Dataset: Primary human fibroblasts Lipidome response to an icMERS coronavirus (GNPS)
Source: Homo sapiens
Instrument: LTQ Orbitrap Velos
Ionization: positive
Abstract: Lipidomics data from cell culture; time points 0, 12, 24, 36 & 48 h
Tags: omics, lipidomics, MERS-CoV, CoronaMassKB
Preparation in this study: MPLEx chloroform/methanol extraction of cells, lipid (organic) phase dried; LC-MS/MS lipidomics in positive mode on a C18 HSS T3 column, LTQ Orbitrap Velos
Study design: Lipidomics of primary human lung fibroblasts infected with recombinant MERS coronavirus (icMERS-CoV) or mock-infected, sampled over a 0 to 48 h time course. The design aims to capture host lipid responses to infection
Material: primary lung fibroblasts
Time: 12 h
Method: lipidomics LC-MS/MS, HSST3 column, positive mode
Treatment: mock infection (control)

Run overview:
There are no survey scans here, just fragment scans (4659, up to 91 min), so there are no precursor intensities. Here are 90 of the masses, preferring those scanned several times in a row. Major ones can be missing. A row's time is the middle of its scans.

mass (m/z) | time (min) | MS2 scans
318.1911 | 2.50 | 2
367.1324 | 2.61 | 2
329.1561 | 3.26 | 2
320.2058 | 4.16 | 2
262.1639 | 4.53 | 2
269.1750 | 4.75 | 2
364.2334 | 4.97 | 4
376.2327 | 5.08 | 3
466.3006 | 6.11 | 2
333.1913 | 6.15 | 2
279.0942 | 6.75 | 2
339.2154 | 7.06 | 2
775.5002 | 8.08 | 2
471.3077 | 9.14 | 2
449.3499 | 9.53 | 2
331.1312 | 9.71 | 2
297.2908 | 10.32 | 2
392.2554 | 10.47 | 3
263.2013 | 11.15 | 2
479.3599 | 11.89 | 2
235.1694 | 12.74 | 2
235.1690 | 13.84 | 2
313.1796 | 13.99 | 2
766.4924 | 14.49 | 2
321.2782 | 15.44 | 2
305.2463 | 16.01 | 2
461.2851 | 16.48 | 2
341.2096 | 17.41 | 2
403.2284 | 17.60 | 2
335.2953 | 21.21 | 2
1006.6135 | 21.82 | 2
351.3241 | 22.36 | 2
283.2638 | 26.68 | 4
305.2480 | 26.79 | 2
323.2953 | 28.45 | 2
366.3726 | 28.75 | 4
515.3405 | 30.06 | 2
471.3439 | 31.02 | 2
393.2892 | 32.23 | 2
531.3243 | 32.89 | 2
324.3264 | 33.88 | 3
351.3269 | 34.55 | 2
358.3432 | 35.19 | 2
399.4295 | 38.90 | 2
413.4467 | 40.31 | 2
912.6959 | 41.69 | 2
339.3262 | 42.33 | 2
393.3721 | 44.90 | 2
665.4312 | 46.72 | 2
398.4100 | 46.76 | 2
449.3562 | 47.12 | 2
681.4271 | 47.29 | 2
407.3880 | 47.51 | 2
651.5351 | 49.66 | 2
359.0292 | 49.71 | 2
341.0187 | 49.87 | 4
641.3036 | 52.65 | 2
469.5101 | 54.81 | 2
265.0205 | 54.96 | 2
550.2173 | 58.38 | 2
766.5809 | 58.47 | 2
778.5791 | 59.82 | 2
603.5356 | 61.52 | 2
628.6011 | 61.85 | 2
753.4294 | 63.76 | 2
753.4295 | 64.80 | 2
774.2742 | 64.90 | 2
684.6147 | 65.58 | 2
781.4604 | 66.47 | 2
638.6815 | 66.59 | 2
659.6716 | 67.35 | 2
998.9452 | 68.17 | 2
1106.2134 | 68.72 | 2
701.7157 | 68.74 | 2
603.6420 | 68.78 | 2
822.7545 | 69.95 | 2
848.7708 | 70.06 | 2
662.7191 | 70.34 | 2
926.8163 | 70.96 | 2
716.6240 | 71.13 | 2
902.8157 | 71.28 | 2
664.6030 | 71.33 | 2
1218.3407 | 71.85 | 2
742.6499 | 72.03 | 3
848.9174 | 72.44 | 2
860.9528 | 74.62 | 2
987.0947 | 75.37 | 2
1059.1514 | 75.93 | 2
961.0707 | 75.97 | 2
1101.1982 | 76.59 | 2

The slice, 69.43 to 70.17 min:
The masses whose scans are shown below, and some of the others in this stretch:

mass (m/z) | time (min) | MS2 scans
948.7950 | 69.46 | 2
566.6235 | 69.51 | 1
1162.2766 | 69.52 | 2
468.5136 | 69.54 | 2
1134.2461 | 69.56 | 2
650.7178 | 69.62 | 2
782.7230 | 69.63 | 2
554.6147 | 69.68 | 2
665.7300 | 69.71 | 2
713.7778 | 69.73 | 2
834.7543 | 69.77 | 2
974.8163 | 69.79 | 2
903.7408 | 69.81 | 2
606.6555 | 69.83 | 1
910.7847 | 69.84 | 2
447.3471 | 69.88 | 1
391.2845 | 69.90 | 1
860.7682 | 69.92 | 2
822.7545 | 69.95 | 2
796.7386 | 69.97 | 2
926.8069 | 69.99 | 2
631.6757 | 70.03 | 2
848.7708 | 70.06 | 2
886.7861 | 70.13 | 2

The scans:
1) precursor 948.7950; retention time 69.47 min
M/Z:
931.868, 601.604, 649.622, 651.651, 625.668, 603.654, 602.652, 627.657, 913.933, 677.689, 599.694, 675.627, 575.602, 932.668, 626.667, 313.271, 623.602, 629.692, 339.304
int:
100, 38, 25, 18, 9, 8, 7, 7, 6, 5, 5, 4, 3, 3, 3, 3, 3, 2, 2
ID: Tentative composition C61H106NO6+. A better scan would help confirm this. Much of the strong signal is not assigned to this ion.

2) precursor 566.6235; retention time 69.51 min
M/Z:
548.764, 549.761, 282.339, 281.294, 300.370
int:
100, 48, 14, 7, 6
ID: The ion is C38H80NO+. A better scan would help confirm this.

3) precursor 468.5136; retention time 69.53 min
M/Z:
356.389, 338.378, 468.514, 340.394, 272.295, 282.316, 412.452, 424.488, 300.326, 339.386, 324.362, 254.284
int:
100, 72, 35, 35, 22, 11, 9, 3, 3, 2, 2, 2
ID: Ion C31H66NO+, likely [M]+ of C31H66NO; structure open. Likely class: Organonitrogen compounds.
Annotated peaks:
  m/z 468.514 precursor
  m/z 412.452 C27H58NO+ loss of C4H8
  m/z 356.389 C23H50NO+
  m/z 340.394 C23H50N+
  m/z 338.378 C23H48N+
  m/z 282.316 C19H40N+
  m/z 272.295 C17H38NO+

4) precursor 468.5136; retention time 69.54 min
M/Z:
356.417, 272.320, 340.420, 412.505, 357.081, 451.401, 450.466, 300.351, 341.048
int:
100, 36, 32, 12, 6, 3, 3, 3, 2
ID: The ion is C31H66NO+. A better scan would help confirm this. Much of the strong signal is not assigned to this ion.

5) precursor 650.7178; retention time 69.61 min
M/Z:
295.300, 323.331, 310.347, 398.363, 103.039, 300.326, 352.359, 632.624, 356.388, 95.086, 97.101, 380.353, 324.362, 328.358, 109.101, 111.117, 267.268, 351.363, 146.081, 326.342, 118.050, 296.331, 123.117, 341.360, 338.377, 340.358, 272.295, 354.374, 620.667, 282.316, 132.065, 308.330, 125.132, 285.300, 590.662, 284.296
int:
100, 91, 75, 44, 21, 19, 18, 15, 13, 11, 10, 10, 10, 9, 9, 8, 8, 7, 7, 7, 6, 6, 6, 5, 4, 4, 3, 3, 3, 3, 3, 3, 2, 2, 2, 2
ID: Fragments with one fitting formula: 146.081 C6H12NO3+, 123.117 C9H15+, 118.050 C4H8NO3+, 111.117 C8H15+, 109.101 C8H13+, 103.039 C4H7O3+, 97.101 C7H13+, 95.086 C7H11+. Ranked ion formulas (unconfirmed): C44H92NO+ 0.16. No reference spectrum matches.

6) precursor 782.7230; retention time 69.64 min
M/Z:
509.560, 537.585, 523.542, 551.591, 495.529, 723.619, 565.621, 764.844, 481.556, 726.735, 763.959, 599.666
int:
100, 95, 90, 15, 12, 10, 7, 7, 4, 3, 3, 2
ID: The ion is C48H96NO6+. A better scan would help confirm this.
Annotated peaks:
  m/z 523.542 C35H71O2+

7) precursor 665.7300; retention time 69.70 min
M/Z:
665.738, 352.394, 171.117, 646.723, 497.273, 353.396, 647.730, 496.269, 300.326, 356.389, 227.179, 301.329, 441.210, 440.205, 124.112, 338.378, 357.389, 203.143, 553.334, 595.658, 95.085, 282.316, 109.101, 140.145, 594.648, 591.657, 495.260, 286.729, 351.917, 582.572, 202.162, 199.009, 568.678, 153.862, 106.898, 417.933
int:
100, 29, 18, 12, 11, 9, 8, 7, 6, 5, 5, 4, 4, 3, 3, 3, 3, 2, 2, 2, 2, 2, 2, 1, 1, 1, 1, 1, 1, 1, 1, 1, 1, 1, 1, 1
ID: Fragments with one fitting formula: 171.117 C13H15+, 124.112 C8H14N+, 109.101 C8H13+, 95.085 C7H11+. No formula scored well. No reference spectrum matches.

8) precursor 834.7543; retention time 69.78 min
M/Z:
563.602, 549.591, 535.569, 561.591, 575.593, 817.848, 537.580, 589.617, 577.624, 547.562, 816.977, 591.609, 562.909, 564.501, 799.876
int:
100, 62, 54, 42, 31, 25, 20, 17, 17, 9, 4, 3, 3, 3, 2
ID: Tentative composition C52H100NO6+.

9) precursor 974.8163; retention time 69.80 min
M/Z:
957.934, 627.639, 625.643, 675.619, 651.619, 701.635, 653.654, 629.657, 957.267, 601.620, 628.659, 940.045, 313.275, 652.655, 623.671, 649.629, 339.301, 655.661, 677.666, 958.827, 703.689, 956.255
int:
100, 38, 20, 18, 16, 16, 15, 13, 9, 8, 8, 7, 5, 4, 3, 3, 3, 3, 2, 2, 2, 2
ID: Tentative composition C63H108NO6+.

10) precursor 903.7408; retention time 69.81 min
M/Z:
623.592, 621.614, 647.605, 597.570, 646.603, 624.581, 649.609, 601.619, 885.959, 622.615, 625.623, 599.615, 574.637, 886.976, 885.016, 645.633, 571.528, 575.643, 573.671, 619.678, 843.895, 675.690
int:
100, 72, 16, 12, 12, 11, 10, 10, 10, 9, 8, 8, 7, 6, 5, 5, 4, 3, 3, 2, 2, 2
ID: The ion is C57H100NaO6+. A better scan would help confirm this.

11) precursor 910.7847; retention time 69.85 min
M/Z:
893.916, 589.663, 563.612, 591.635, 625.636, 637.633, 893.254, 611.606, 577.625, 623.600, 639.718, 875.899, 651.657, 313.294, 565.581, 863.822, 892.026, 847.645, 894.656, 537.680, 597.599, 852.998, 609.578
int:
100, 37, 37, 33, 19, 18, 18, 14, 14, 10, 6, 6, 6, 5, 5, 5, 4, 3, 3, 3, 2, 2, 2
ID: Tentative composition C58H104NO6+.
Annotated peaks:
  m/z 637.633 C45H81O+
  m/z 623.600 C40H79O4+
  m/z 589.663 C42H85+
  m/z 577.625 C40H81O+
  m/z 563.612 C39H79O+

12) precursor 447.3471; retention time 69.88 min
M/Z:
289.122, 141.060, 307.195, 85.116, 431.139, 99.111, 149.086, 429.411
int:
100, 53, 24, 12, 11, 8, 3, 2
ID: Tentative composition C28H47O4+. A better scan would help confirm this. Much of the strong signal is not assigned to this ion.

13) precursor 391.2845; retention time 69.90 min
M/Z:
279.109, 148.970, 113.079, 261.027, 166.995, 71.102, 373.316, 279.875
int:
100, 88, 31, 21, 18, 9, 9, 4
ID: Tentative composition C24H39O4+. A better scan would help confirm this. Much of the strong signal is not assigned to this ion.

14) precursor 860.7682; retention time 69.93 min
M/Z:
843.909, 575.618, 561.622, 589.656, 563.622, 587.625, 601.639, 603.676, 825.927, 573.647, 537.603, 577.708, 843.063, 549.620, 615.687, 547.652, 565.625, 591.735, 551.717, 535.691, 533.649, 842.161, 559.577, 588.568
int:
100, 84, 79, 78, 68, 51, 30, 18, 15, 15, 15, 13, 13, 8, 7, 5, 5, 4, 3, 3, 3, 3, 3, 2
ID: The ion is C54H102NO6+. A better scan would help confirm this.

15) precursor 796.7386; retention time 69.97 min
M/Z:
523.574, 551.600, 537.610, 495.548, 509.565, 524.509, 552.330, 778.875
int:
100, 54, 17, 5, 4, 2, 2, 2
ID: The ion is C49H98NO6+. A better scan would help confirm this.

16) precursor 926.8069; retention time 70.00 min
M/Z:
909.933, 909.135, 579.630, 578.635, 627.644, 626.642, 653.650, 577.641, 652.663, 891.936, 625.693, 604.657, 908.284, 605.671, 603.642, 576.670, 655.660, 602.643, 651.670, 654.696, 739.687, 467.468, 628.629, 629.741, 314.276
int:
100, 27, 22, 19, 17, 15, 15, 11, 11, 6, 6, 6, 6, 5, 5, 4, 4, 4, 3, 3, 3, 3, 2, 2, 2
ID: Tentative composition C59H106NO6+. What was isolated is the M+2 isotope of that ion.

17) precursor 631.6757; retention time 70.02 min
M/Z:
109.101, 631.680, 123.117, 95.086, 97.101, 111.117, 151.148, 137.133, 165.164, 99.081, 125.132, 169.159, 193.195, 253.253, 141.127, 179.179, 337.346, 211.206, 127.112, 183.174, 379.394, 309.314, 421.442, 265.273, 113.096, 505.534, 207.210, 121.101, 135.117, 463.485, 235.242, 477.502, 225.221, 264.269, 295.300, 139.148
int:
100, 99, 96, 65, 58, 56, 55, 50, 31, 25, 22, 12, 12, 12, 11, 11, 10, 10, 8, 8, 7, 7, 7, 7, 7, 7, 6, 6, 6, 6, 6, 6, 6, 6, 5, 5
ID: Tentative composition C44H87O+.
Annotated peaks:
  m/z 631.680 precursor
  m/z 505.534 C35H69O+
  m/z 477.502 C33H65O+
  m/z 463.485 C32H63O+
  m/z 421.442 C29H57O+
  m/z 379.394 C26H51O+
  m/z 337.346 C23H45O+
  m/z 309.314 C21H41O+
  m/z 295.300 C20H39O+
  m/z 253.253 C17H33O+
  m/z 235.242 C17H31+
  m/z 225.221 C15H29O+
  m/z 211.206 C14H27O+
  m/z 207.210 C15H27+
  m/z 193.195 C14H25+
  m/z 183.174 C12H23O+
  m/z 179.179 C13H23+
  m/z 169.159 C11H21O+
  m/z 165.164 C12H21+
  m/z 151.148 C11H19+
  m/z 141.127 C9H17O+
  m/z 139.148 C10H19+
  m/z 137.133 C10H17+
  m/z 135.117 C10H15+
  m/z 127.112 C8H15O+
  m/z 125.132 C9H17+
  m/z 123.117 C9H15+
  m/z 121.101 C9H13+
  m/z 113.096 C7H13O+
  m/z 111.117 C8H15+
  m/z 109.101 C8H13+
  m/z 99.081 C6H11O+
  m/z 97.101 C7H13+
  m/z 95.086 C7H11+

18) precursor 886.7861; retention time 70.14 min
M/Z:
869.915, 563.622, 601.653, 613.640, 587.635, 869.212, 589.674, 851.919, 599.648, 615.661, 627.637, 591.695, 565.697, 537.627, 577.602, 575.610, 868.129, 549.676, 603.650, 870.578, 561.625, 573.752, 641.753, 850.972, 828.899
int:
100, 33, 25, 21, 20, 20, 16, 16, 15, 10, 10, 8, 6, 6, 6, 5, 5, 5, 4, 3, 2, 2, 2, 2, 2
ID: Tentative composition C56H104NO6+.

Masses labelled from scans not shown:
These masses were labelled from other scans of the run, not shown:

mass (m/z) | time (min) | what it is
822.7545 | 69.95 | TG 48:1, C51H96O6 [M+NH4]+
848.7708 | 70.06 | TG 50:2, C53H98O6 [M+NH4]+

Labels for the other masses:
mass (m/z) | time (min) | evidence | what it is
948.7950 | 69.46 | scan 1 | tentatively C61H106NO6+ (the spectrum may be mixed)
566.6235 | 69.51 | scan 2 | probably C38H80NO+
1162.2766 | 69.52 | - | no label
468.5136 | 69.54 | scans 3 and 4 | probably C31H66NO [M]+
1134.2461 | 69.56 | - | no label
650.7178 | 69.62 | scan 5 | no label
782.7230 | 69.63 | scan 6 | probably C48H96NO6+
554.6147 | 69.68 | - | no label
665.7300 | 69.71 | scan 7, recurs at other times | no label (perhaps background, or a peak's tail)
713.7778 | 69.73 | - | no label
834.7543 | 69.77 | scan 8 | tentatively C52H100NO6+
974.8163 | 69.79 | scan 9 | tentatively C63H108NO6+
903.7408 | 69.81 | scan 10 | probably C57H100NaO6+
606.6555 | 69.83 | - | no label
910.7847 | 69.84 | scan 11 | tentatively C58H104NO6+
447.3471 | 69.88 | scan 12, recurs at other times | tentatively C28H47O4+ (the spectrum may be mixed) (perhaps background, or a peak's tail)
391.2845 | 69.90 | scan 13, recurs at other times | tentatively C24H39O4+ (the spectrum may be mixed) (perhaps background, or a peak's tail)
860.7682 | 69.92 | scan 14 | probably C54H102NO6+
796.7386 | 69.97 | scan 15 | probably C49H98NO6+
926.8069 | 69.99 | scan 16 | perhaps an isotope peak of C59H106NO6+
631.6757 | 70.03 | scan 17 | tentatively C44H87O+
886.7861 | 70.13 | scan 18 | tentatively C56H104NO6+